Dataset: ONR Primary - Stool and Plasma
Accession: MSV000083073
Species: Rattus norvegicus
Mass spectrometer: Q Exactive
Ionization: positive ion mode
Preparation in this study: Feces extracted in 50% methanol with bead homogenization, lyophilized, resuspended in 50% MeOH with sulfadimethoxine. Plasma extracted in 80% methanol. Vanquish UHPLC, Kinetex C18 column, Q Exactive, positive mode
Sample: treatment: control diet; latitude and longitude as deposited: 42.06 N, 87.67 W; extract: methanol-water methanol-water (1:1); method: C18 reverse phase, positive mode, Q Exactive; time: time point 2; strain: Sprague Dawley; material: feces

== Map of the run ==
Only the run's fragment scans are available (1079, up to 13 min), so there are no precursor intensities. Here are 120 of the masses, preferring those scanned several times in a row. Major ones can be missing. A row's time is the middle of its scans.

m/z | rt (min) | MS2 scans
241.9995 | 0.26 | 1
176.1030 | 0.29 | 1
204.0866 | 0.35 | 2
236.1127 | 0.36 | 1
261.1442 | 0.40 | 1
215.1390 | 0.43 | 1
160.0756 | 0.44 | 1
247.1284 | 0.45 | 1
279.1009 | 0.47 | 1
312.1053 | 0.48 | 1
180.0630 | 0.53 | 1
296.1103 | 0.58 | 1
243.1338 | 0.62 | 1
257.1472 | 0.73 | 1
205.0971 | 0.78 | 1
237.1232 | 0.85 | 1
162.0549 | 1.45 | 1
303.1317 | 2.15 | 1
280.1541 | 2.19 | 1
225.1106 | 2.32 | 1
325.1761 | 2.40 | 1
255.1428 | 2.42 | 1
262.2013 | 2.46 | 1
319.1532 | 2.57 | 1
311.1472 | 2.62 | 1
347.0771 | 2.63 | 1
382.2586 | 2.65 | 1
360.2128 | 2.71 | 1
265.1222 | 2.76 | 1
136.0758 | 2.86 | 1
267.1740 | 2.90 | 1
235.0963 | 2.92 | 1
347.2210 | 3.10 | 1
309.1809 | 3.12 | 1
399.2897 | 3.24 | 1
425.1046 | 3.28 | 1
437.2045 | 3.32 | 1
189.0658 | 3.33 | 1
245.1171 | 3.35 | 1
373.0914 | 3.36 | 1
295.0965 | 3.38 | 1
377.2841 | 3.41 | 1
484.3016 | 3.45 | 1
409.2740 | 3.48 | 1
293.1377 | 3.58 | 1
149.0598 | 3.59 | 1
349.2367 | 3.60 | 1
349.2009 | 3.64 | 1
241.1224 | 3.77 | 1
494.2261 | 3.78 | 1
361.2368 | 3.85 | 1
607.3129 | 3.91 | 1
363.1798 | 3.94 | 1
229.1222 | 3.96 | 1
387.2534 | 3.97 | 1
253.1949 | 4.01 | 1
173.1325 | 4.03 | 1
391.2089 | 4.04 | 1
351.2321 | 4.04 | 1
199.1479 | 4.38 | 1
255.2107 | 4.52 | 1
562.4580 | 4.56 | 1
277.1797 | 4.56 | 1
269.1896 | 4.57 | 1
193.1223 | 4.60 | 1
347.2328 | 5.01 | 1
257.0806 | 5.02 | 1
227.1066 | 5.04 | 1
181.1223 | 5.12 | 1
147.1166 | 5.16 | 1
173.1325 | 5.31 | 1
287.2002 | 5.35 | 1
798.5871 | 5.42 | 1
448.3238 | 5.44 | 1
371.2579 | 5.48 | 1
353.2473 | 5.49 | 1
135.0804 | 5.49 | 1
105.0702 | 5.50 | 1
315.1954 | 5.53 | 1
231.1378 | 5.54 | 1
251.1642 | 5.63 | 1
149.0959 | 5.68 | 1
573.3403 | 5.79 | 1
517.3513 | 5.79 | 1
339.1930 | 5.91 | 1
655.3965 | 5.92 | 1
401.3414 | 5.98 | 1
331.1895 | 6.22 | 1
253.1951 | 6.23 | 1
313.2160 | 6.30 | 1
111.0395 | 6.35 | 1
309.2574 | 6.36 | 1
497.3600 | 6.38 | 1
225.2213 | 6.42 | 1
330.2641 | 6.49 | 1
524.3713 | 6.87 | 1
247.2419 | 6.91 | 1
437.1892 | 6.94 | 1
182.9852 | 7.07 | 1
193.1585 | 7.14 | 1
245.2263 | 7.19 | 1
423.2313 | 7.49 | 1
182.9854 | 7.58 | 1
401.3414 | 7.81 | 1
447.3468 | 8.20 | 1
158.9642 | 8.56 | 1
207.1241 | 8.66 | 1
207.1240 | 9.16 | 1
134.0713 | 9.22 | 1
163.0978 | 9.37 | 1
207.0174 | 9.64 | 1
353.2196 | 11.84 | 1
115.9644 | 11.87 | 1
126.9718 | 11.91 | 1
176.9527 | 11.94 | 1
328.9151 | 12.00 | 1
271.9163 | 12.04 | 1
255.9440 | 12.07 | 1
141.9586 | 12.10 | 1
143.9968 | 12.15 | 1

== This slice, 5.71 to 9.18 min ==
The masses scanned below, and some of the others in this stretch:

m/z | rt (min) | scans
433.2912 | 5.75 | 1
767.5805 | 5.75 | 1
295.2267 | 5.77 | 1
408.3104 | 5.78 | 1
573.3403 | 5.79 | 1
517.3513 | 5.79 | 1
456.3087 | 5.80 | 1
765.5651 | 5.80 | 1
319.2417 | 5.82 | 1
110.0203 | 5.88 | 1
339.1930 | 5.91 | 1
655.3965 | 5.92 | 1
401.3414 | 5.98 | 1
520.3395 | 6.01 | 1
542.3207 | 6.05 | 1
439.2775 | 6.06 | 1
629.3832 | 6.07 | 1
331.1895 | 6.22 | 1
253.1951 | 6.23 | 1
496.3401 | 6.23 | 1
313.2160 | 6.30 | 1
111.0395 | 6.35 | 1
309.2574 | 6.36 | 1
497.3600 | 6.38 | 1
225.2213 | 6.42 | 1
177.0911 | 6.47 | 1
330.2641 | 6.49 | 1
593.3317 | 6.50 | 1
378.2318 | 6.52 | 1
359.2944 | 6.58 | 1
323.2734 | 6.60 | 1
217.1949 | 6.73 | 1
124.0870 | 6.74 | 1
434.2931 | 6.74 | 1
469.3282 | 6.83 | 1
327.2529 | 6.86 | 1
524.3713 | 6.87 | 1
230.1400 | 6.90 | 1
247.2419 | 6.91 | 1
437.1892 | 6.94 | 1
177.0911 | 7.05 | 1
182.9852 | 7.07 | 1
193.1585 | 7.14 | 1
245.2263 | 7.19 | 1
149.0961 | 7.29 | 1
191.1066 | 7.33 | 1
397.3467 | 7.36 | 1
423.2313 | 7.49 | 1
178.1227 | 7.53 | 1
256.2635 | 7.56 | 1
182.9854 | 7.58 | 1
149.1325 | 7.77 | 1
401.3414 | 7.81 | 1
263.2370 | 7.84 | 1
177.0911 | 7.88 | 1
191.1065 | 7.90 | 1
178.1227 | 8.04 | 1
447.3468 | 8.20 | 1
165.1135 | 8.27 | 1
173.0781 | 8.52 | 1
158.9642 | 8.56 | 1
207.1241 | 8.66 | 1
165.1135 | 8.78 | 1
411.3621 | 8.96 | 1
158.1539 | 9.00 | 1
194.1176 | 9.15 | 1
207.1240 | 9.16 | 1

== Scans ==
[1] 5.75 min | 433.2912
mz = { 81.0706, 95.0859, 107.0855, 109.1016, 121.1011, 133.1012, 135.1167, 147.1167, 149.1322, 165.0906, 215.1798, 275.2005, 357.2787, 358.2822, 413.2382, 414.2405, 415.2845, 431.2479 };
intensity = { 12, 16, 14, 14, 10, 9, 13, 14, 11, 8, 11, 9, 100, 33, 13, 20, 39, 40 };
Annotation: Fragments with one fitting formula: 147.1167 C11H15+, 135.1167 C10H15+, 133.1012 C10H13+, 121.1011 C9H13+, 109.1016 C8H13+, 107.0855 C8H11+, 95.0859 C7H11+, 81.0706 C6H9+.

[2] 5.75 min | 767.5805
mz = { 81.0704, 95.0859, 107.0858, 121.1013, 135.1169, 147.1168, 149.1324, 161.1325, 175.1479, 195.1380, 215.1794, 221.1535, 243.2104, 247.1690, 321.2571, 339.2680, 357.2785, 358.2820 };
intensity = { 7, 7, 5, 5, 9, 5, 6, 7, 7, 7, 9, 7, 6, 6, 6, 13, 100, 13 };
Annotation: [M+H]+ of C48H78O7; a weak lead is CC(CCC(=O)OC1CCC2(C)C(CCC3C2CC(O)C2(C)C(C(C)CCC(=O)O)CCC32)C1)C1CCC2C3CCC4CC(O)CCC4(C)C3CC(O)C12C or something close to it. Estimated probability 0.51.
Assigned peaks:
  357.2785 C24H37O2+
  339.2680 C24H35O+
  247.1690 C16H23O2+
  243.2104 C18H27+
  221.1535 C14H21O2+
  215.1794 C16H23+
  195.1380 C12H19O2+
  175.1479 C13H19+
  161.1325 C12H17+
  149.1324 C11H17+
  147.1168 C11H15+
  135.1169 C10H15+
  121.1013 C9H13+
  107.0858 C8H11+
  95.0859 C7H11+
  81.0704 C6H9+

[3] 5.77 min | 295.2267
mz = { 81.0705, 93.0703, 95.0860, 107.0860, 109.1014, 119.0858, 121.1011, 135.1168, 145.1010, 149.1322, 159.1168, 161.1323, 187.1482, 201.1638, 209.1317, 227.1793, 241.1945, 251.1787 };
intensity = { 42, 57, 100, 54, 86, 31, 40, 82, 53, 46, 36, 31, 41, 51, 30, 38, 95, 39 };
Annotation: Likely formula C18H30O3 ([M+H]+, ion C18H31O3+). Estimated probability 0.82.
Assigned peaks:
  227.1793 C17H23+
  201.1638 C15H21+
  161.1323 C12H17+ (loss of C6H14O3)
  159.1168 C12H15+
  149.1322 C11H17+ (loss of C7H14O3)
  145.1010 C11H13+
  135.1168 C10H15+ (loss of C8H16O3)
  121.1011 C9H13+ (loss of C9H18O3)
  119.0858 C9H11+ (loss of C9H20O3)
  109.1014 C8H13+ (loss of C10H18O3)
  107.0860 C8H11+ (loss of C10H20O3)
  95.0860 C7H11+
  93.0703 C7H9+
  81.0705 C6H9+

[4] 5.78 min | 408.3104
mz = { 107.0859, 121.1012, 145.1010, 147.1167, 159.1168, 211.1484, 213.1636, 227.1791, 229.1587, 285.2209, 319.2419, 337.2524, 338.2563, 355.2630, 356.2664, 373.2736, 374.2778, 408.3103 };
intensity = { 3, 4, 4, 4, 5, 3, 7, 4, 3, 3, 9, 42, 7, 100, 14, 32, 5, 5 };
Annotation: [M+NH4]+ of C24H38O4; a weak lead is 7alpha-hydroxy-3-oxo-5beta-cholan-24-oate, CC(CCC(=O)O)C1CCC2C3C(O)CC4CC(=O)CCC4(C)C3CCC12C or something close to it. Estimated probability 0.68.
Assigned peaks:
  408.3103 precursor
  373.2736 C24H37O3+ (loss of H2O + NH3)
  355.2630 C24H35O2+ (loss of 2 H2O + NH3)
  337.2524 C24H33O+
  319.2419 C24H31+
  213.1636 C16H21+
  159.1168 C12H15+

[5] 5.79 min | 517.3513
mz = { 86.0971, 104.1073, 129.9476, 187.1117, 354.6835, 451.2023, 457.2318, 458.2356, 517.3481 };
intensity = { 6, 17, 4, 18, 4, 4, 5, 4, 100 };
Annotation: Fragments with one fitting formula: 104.1073 C5H14NO+, 86.0971 C5H12N+.

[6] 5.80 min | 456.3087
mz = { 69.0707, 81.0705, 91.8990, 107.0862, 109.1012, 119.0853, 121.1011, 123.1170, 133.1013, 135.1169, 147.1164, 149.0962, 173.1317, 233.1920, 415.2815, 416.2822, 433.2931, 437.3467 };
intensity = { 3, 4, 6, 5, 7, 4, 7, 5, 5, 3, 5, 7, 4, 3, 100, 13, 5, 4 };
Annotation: Formula candidates: C21H47NO7P+, score 0.52. Top candidate: [M+H]+ of C21H46NO7P. Assuming C21H47NO7P+: assigned ions: 415.2815 C19H44O7P+, 149.0962 C10H13O+, 147.1164 C11H15+, 133.1013 C10H13+, 123.1170 C9H15+, 121.1011 C9H13+, 119.0853 C9H11+, 109.1012 C8H13+, 107.0862 C8H11+, 81.0705 C6H9+.

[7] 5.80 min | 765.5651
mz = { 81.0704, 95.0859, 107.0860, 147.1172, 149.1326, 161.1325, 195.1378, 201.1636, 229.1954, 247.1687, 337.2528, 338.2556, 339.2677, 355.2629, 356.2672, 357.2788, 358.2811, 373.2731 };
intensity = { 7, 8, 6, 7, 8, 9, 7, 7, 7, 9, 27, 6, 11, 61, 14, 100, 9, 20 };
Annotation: [M+H]+ of C48H76O7; a weak lead is CC(CCC(=O)OC1CCC2(C)C(C1)CC(O)C1C2CCC2(C)C(C(C)CCC(=O)O)CCC12)C1CCC2C3C(=O)CC4CC(O)CCC4(C)C3CCC12C or something close to it. This scan alone may not settle the call. Estimated probability 0.51.
Assigned peaks:
  357.2788 C24H37O2+
  355.2629 C24H35O2+
  337.2528 C24H33O+
  229.1954 C17H25+
  201.1636 C15H21+
  195.1378 C12H19O2+
  161.1325 C12H17+
  149.1326 C11H17+
  147.1172 C11H15+
  107.0860 C8H11+
  95.0859 C7H11+
  81.0704 C6H9+
Possible structures (probability):
  CC(CCC(=O)OC1CCC2(C)C(C1)CC(O)C1C2CCC2(C)C(C(C)CCC(=O)O)CCC12)C1CCC2C3C(=O)CC4CC(O)CCC4(C)C3CCC12C as [M+H]+ (0.22)
  CC(CCC(=O)O)C1CCC2C3C(O)CC4CC(OC(=O)CCC(C)C5CCC6C7C(O)CC8CC(O)CCC8(C)C7CC(O)C56C)CCC4(C)C3CCC12C as [M+H-H2O]+ (0.07)
  CC(CCC(=O)OC1CCC2(C)C(CCC3C2CC(O)C2(C)C(C(C)CCC(=O)O)CCC32)C1)C1CCC2C3CCC4CC(O)CCC4(C)C3CC(=O)C12C as [M+H]+ (0.04)
  something else (0.67)

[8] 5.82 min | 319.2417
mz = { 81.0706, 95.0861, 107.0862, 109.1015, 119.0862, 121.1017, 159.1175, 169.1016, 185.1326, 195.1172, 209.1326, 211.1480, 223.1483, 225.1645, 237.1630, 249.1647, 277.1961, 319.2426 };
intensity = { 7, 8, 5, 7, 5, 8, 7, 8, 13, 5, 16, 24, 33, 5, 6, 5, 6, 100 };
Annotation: Tentative composition C24H31+. Estimated probability 0.72.
Assigned peaks:
  319.2426 precursor
  277.1961 C21H25+ (loss of C3H6)
  249.1647 C19H21+ (loss of C5H10)
  225.1645 C17H21+ (loss of C7H10)
  223.1483 C17H19+ (loss of C7H12)
  211.1480 C16H19+ (loss of C8H12)
  209.1326 C16H17+ (loss of C8H14)
  195.1172 C15H15+ (loss of C9H16)
  185.1326 C14H17+ (loss of C10H14)
  169.1016 C13H13+ (loss of C11H18)
  159.1175 C12H15+ (loss of C12H16)
  121.1017 C9H13+ (loss of C15H18)
  119.0862 C9H11+
  109.1015 C8H13+
  107.0862 C8H11+
  95.0861 C7H11+
  81.0706 C6H9+

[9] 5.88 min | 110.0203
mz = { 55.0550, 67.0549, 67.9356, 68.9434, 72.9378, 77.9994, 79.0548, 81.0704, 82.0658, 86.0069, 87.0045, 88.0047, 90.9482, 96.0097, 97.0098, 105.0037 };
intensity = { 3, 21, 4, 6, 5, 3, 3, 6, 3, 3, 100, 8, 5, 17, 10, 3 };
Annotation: Reads as inorganic or metal-containing ion. This scan alone may not settle the call. Estimated probability 0.90.

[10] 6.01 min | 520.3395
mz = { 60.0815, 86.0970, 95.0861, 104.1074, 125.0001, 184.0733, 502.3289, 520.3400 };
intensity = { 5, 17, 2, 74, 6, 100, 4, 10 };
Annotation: [M+H]+ of LPC 18:2, C26H50NO7P (rule-based lipid annotation).
Assigned peaks:
  520.3400 precursor
  184.0733 C5H15NO4P+
  125.0001 C2H6O4P+
  104.1074 C5H14NO+
  86.0970 C5H12N+
  60.0815 C3H10N+

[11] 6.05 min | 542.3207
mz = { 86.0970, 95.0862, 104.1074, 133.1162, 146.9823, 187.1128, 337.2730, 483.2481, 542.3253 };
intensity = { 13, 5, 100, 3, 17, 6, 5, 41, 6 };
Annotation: Appears at about the same time as scan 10, and the two masses fit one molecule, C26H50NO7P, as [M+H]+ there and [M+Na]+ here. The ion is then C26H50NNaO7P+.
Assigned peaks:
  542.3253 precursor
  483.2481 C23H41NaO7P+ (loss of C3H9N)
  337.2730 C19H38NaO3+
  187.1128 C13H15O+
  146.9823 C2H5NaO4P+
  104.1074 C5H14NO+
  95.0862 C7H11+
  86.0970 C5H12N+

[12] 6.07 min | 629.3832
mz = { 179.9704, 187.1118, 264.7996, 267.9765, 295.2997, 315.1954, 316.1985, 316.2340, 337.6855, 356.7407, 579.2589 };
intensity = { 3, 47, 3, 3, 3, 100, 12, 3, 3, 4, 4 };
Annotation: Composition C40H53O6+; not identified further. Estimated probability 0.96.
Assigned peaks:
  315.1954 C20H27O3+
  187.1118 C13H15O+

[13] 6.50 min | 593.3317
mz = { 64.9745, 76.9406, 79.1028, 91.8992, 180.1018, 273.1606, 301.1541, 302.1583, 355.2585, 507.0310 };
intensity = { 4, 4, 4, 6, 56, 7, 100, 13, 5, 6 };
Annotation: Likely formula C33H44N4O6 ([M+H]+, ion C33H45N4O6+).

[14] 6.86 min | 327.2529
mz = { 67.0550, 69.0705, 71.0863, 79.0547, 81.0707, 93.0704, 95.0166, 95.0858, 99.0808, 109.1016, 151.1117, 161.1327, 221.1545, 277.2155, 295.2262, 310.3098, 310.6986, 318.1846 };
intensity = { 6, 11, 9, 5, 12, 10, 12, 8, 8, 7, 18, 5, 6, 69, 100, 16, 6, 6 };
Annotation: Likely formula C19H34O4 ([M+H]+, ion C19H35O4+).

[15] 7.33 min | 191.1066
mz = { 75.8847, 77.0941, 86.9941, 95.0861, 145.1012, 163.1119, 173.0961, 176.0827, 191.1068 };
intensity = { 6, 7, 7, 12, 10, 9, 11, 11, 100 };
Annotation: Likely formula C12H14O2 ([M+H]+, ion C12H15O2+). Estimated probability 0.95.
Assigned peaks:
  191.1068 precursor
  176.0827 C11H12O2+•
  173.0961 C12H13O+ (loss of H2O)
  163.1119 C11H15O+ (loss of CO)
  145.1012 C11H13+ (loss of CH2O2)
  95.0861 C7H11+ (loss of C5H4O2)
Possible structures for C12H14O2 [M+H]+ (probability):
  Precocene I, COc1ccc2c(c1)OC(C)(C)C=C2 (0.42)
  O=C1C=C(O)C2C1C1CCC2C12CC2 (0.15)
  5-oxahexacyclo[5.5.1.02,6.03,10.04,8.09,13]tridecan-4-ol, OC12OC3C4C5CCC(C6C5C3C61)C42 (0.05)
  something else (0.38)

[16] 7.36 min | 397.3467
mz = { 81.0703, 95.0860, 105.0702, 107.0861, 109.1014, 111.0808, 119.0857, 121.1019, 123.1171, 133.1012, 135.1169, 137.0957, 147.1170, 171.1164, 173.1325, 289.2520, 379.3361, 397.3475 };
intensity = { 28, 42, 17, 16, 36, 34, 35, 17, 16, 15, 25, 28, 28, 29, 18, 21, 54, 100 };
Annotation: Composition C28H45O+; not identified further. Estimated probability 1.00.
Assigned peaks:
  397.3475 precursor
  379.3361 C28H43+ (loss of H2O)
  173.1325 C13H17+
  171.1164 C13H15+
  147.1170 C11H15+
  137.0957 C9H13O+
  135.1169 C10H15+
  133.1012 C10H13+
  123.1171 C9H15+
  121.1019 C9H13+
  119.0857 C9H11+
  111.0808 C7H11O+
  109.1014 C8H13+
  107.0861 C8H11+
  105.0702 C8H9+
  95.0860 C7H11+
  81.0703 C6H9+

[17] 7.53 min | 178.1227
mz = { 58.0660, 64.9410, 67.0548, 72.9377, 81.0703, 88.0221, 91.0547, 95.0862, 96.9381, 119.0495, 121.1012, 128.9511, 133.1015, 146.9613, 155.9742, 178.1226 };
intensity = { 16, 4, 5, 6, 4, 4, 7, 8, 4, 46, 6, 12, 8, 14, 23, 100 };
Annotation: Composition C11H16NO+; not identified further. Estimated probability 1.00.
Assigned peaks:
  178.1226 precursor
  133.1015 C10H13+ (loss of CH3NO)
  121.1012 C9H13+ (loss of C2H3NO)
  119.0495 C8H7O+ (loss of C3H9N)
  95.0862 C7H11+ (loss of C4H5NO)
  91.0547 C7H7+ (loss of C4H9NO)
  81.0703 C6H9+ (loss of C5H7NO)
  67.0548 C5H7+ (loss of C6H9NO)
  58.0660 C3H8N+ (loss of C8H8O)
Possible structures for C11H16NO [M]+ (probability):
  (2-formylphenyl)methyl-trimethylazanium, C[N+](C)(C)Cc1ccccc1C=O (0.28)
  trimethyl(phenacyl)azanium, C[N+](C)(C)CC(=O)c1ccccc1 (0.17)
  (3-formylphenyl)methyl-trimethylazanium, C[N+](C)(C)Cc1cccc(C=O)c1 (0.11)
  (4-formylphenyl)methyl-trimethylazanium, C[N+](C)(C)Cc1ccc(C=O)cc1 (0.07)
  something else (0.37)

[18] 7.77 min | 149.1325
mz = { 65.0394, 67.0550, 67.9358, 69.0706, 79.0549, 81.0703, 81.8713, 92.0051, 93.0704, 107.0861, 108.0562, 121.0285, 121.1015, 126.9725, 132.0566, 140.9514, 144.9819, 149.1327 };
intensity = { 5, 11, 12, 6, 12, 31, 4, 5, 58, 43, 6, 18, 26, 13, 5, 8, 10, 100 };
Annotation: Composition C11H17+; not identified further. May be an in-source fragment. Estimated probability 1.00.
Assigned peaks:
  149.1327 precursor
  121.1015 C9H13+ (loss of C2H4)
  107.0861 C8H11+ (loss of C3H6)
  93.0704 C7H9+ (loss of C4H8)
  81.0703 C6H9+ (loss of C5H8)
  79.0549 C6H7+ (loss of C5H10)
  69.0706 C5H9+ (loss of C6H8)
  67.0550 C5H7+ (loss of C6H10)
  65.0394 C5H5+ (loss of C6H12)

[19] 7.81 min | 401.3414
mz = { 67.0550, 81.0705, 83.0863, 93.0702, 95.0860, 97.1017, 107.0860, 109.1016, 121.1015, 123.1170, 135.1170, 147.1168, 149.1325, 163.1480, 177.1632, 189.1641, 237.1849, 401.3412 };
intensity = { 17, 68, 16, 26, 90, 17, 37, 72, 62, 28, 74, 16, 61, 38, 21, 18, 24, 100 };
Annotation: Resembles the [M+H-H2O]+ spectrum of Lithocholic acid (CC(CCC(=O)O)C1CCC2C3CCC4CC(O)CCC4(C)C3CCC12C, m/z 359.2945); the precursor differs by +C3H6. Ion formula C27H45O2+.
Assigned peaks:
  401.3412 precursor
  237.1849 C15H25O2+ (loss of C12H20)
  189.1641 C14H21+
  177.1632 C13H21+
  163.1480 C12H19+
  149.1325 C11H17+
  147.1168 C11H15+
  135.1170 C10H15+
  123.1170 C9H15+
  121.1015 C9H13+
  109.1016 C8H13+
  107.0860 C8H11+
  97.1017 C7H13+
  95.0860 C7H11+
  93.0702 C7H9+
  83.0863 C6H11+
  81.0705 C6H9+
  67.0550 C5H7+

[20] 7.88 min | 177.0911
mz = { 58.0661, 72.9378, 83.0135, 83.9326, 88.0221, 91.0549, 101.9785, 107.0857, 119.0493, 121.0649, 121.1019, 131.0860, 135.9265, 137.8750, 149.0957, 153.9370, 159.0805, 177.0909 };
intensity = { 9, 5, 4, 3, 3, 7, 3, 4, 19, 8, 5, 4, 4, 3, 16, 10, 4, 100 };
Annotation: Composition C11H13O2+; not identified further. Estimated probability 0.99.
Assigned peaks:
  177.0909 precursor
  159.0805 C11H11O+ (loss of H2O)
  149.0957 C10H13O+ (loss of CO)
  131.0860 C10H11+ (loss of CH2O2)
  121.1019 C9H13+ (loss of C2O2)
  121.0649 C8H9O+ (loss of C3H4O)
  119.0493 C8H7O+ (loss of C3H6O)
  107.0857 C8H11+ (loss of C3H2O2)
  91.0549 C7H7+ (loss of C4H6O2)
  83.0135 C4H3O2+ (loss of C7H10)
Possible structures for C11H12O2 [M+H]+ (probability):
  Allyl phenylacetate, C=CCOC(=O)Cc1ccccc1 (0.21)
  3-(4-methoxyphenyl)-2-methylprop-2-enal, COc1ccc(C=C(C)C=O)cc1 (0.08)
  something else (0.71)

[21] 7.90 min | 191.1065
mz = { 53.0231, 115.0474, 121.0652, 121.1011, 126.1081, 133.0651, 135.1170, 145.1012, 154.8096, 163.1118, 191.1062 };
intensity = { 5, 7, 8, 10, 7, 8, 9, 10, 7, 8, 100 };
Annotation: Composition C12H15O2+; not identified further. Estimated probability 0.98.
Assigned peaks:
  191.1062 precursor
  163.1118 C11H15O+ (loss of CO)
  145.1012 C11H13+ (loss of CH2O2)
  135.1170 C10H15+ (loss of C2O2)
  133.0651 C9H9O+ (loss of C3H6O)
  121.1011 C9H13+ (loss of C3H2O2)
  121.0652 C8H9O+ (loss of C4H6O)
Possible structures for C12H14O2 [M+H]+ (probability):
  C=C(C)CC1=CC(=O)C(C)=C(C)C1=O (0.22)
  2,7-dimethyl-3,5-dihydro-2H-1-benzoxepin-4-one, Cc1ccc2c(c1)CC(=O)CC(C)O2 (0.16)
  3,3-dimethyl-8,8a-dihydro-2H-naphthalene-1,4-dione, CC1(C)CC(=O)C2CC=CC=C2C1=O (0.10)
  6-ethenyl-3,6-dimethyl-4,7-dihydro-1-benzofuran-5-one, C=CC1(C)Cc2occ(C)c2CC1=O (0.05)
  something else (0.47)

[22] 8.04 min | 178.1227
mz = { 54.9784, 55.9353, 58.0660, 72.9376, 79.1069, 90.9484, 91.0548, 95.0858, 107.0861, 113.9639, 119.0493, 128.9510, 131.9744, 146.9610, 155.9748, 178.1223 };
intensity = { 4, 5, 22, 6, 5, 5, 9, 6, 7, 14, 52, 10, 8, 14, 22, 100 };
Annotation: Composition C11H16NO+; not identified further. Estimated probability 1.00.
Assigned peaks:
  178.1223 precursor
  119.0493 C8H7O+ (loss of C3H9N)
  107.0861 C8H11+ (loss of C3H5NO)
  95.0858 C7H11+ (loss of C4H5NO)
  91.0548 C7H7+ (loss of C4H9NO)
  58.0660 C3H8N+ (loss of C8H8O)
Possible structures for C11H16NO [M]+ (probability):
  (2-formylphenyl)methyl-trimethylazanium, C[N+](C)(C)Cc1ccccc1C=O (0.28)
  trimethyl(phenacyl)azanium, C[N+](C)(C)CC(=O)c1ccccc1 (0.17)
  (3-formylphenyl)methyl-trimethylazanium, C[N+](C)(C)Cc1cccc(C=O)c1 (0.11)
  (4-formylphenyl)methyl-trimethylazanium, C[N+](C)(C)Cc1ccc(C=O)cc1 (0.07)
  something else (0.37)

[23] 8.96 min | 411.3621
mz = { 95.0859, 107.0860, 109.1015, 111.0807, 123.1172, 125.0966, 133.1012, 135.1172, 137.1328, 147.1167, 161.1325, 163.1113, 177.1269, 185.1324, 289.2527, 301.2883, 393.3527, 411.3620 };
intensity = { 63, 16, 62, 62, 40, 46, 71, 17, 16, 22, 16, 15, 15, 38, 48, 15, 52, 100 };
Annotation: Composition C29H47O+; not identified further. Estimated probability 0.99.
Assigned peaks:
  411.3620 precursor
  393.3527 C29H45+ (loss of H2O)
  289.2527 C20H33O+ (loss of C9H14)
  185.1324 C14H17+
  177.1269 C12H17O+
  163.1113 C11H15O+
  161.1325 C12H17+
  147.1167 C11H15+
  137.1328 C10H17+
  135.1172 C10H15+
  133.1012 C10H13+
  125.0966 C8H13O+
  123.1172 C9H15+
  111.0807 C7H11O+
  109.1015 C8H13+
  107.0860 C8H11+
  95.0859 C7H11+

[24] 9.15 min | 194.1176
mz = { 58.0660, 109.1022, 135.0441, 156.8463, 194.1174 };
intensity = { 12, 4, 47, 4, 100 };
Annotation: Likely formula C11H15NO2 ([M+H]+, ion C11H16NO2+). Estimated probability 0.90.
Assigned peaks:
  194.1174 precursor
  135.0441 C8H7O2+ (loss of C3H9N)
  109.1022 C8H13+ (loss of C3H3NO2)
  58.0660 C3H8N+ (loss of C8H8O2)
Possible structures for C11H15NO2 [M+H]+ (probability):
  1,3-Benzodioxolylbutanamine, CCC(N)Cc1ccc2c(c1)OCO2 (0.15)
  CNC(C)Cc1cccc(C(=O)O)c1 (in silico) (0.06)
  3-[[ethyl(methyl)amino]methyl]benzoic acid, CCN(C)Cc1cccc(C(=O)O)c1 (0.05)
  something else (0.74)

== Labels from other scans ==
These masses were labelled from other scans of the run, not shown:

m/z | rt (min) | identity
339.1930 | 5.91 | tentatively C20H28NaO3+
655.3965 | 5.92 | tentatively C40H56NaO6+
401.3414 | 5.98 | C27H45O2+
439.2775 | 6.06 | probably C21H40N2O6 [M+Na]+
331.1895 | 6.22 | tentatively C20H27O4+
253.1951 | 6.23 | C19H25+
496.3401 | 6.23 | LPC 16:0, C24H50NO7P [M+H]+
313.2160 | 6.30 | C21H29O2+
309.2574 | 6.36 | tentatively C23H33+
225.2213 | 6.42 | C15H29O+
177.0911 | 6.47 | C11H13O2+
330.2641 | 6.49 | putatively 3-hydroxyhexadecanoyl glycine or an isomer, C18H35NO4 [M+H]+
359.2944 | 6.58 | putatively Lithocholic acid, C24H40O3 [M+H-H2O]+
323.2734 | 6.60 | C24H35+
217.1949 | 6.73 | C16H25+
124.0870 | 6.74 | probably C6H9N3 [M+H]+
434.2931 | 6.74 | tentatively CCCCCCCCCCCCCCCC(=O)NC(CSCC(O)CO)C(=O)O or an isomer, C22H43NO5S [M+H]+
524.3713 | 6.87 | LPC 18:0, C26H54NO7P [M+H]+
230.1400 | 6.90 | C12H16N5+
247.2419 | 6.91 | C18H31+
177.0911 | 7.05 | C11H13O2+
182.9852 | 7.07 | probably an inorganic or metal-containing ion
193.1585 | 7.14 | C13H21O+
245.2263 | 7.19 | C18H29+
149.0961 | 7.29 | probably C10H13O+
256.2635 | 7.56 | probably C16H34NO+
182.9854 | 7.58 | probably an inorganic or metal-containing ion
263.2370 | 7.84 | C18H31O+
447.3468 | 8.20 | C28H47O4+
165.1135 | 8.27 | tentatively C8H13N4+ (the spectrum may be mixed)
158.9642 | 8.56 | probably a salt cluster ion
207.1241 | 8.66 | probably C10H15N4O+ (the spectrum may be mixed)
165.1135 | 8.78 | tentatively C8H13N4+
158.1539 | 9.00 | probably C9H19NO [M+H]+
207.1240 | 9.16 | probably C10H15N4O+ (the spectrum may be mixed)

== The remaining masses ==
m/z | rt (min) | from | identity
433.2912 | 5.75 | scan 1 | unlabelled
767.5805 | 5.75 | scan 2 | tentatively CC(CCC(=O)OC1CCC2(C)C(CCC3C2CC(O)C2(C)C(C(C)CCC(=O)O)CCC32)C1)C1CCC2C3CCC4CC(O)CCC4(C)C3CC(O)C12C or an isomer, C48H78O7 [M+H]+
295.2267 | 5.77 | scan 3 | probably C18H30O3 [M+H]+
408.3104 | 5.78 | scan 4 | tentatively 7alpha-hydroxy-3-oxo-5beta-cholan-24-oate or an isomer, C24H38O4 [M+NH4]+
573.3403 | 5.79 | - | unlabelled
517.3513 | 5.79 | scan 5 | unlabelled
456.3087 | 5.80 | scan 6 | unlabelled
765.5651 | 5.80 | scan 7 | tentatively CC(CCC(=O)OC1CCC2(C)C(C1)CC(O)C1C2CCC2(C)C(C(C)CCC(=O)O)CCC12)C1CCC2C3C(=O)CC4CC(O)CCC4(C)C3CCC12C or an isomer, C48H76O7 [M+H]+
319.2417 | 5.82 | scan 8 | tentatively C24H31+
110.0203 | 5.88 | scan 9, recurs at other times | probably an inorganic or metal-containing ion (perhaps background, or a peak's tail)
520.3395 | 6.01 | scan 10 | LPC 18:2, C26H50NO7P [M+H]+
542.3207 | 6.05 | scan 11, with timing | probably [M+Na]+ of the molecule that gives 520.3395 (LPC 18:2)
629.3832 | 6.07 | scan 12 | C40H53O6+
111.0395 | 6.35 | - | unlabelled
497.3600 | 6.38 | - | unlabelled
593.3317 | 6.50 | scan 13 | probably C33H44N4O6 [M+H]+
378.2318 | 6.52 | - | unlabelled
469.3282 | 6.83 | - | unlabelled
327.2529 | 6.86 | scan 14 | probably C19H34O4 [M+H]+
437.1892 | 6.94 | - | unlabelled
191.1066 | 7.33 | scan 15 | probably C12H14O2 [M+H]+
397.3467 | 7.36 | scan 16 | C28H45O+
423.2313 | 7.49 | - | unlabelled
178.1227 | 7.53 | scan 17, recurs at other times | C11H16NO+ (perhaps background, or a peak's tail)
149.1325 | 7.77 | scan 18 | C11H17+
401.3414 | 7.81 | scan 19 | C27H45O2+
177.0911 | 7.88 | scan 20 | C11H13O2+
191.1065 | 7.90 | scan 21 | C12H15O2+
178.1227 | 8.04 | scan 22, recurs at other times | C11H16NO+ (perhaps background, or a peak's tail)
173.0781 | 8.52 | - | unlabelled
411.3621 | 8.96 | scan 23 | C29H47O+
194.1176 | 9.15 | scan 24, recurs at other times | probably C11H15NO2 [M+H]+ (perhaps background, or a peak's tail)

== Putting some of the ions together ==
- At 6.01 min, 2 masses probably come from one molecule, LPC 18:2 (C26H50NO7P): 520.3395 [M+H]+ and 542.3207 [M+Na]+.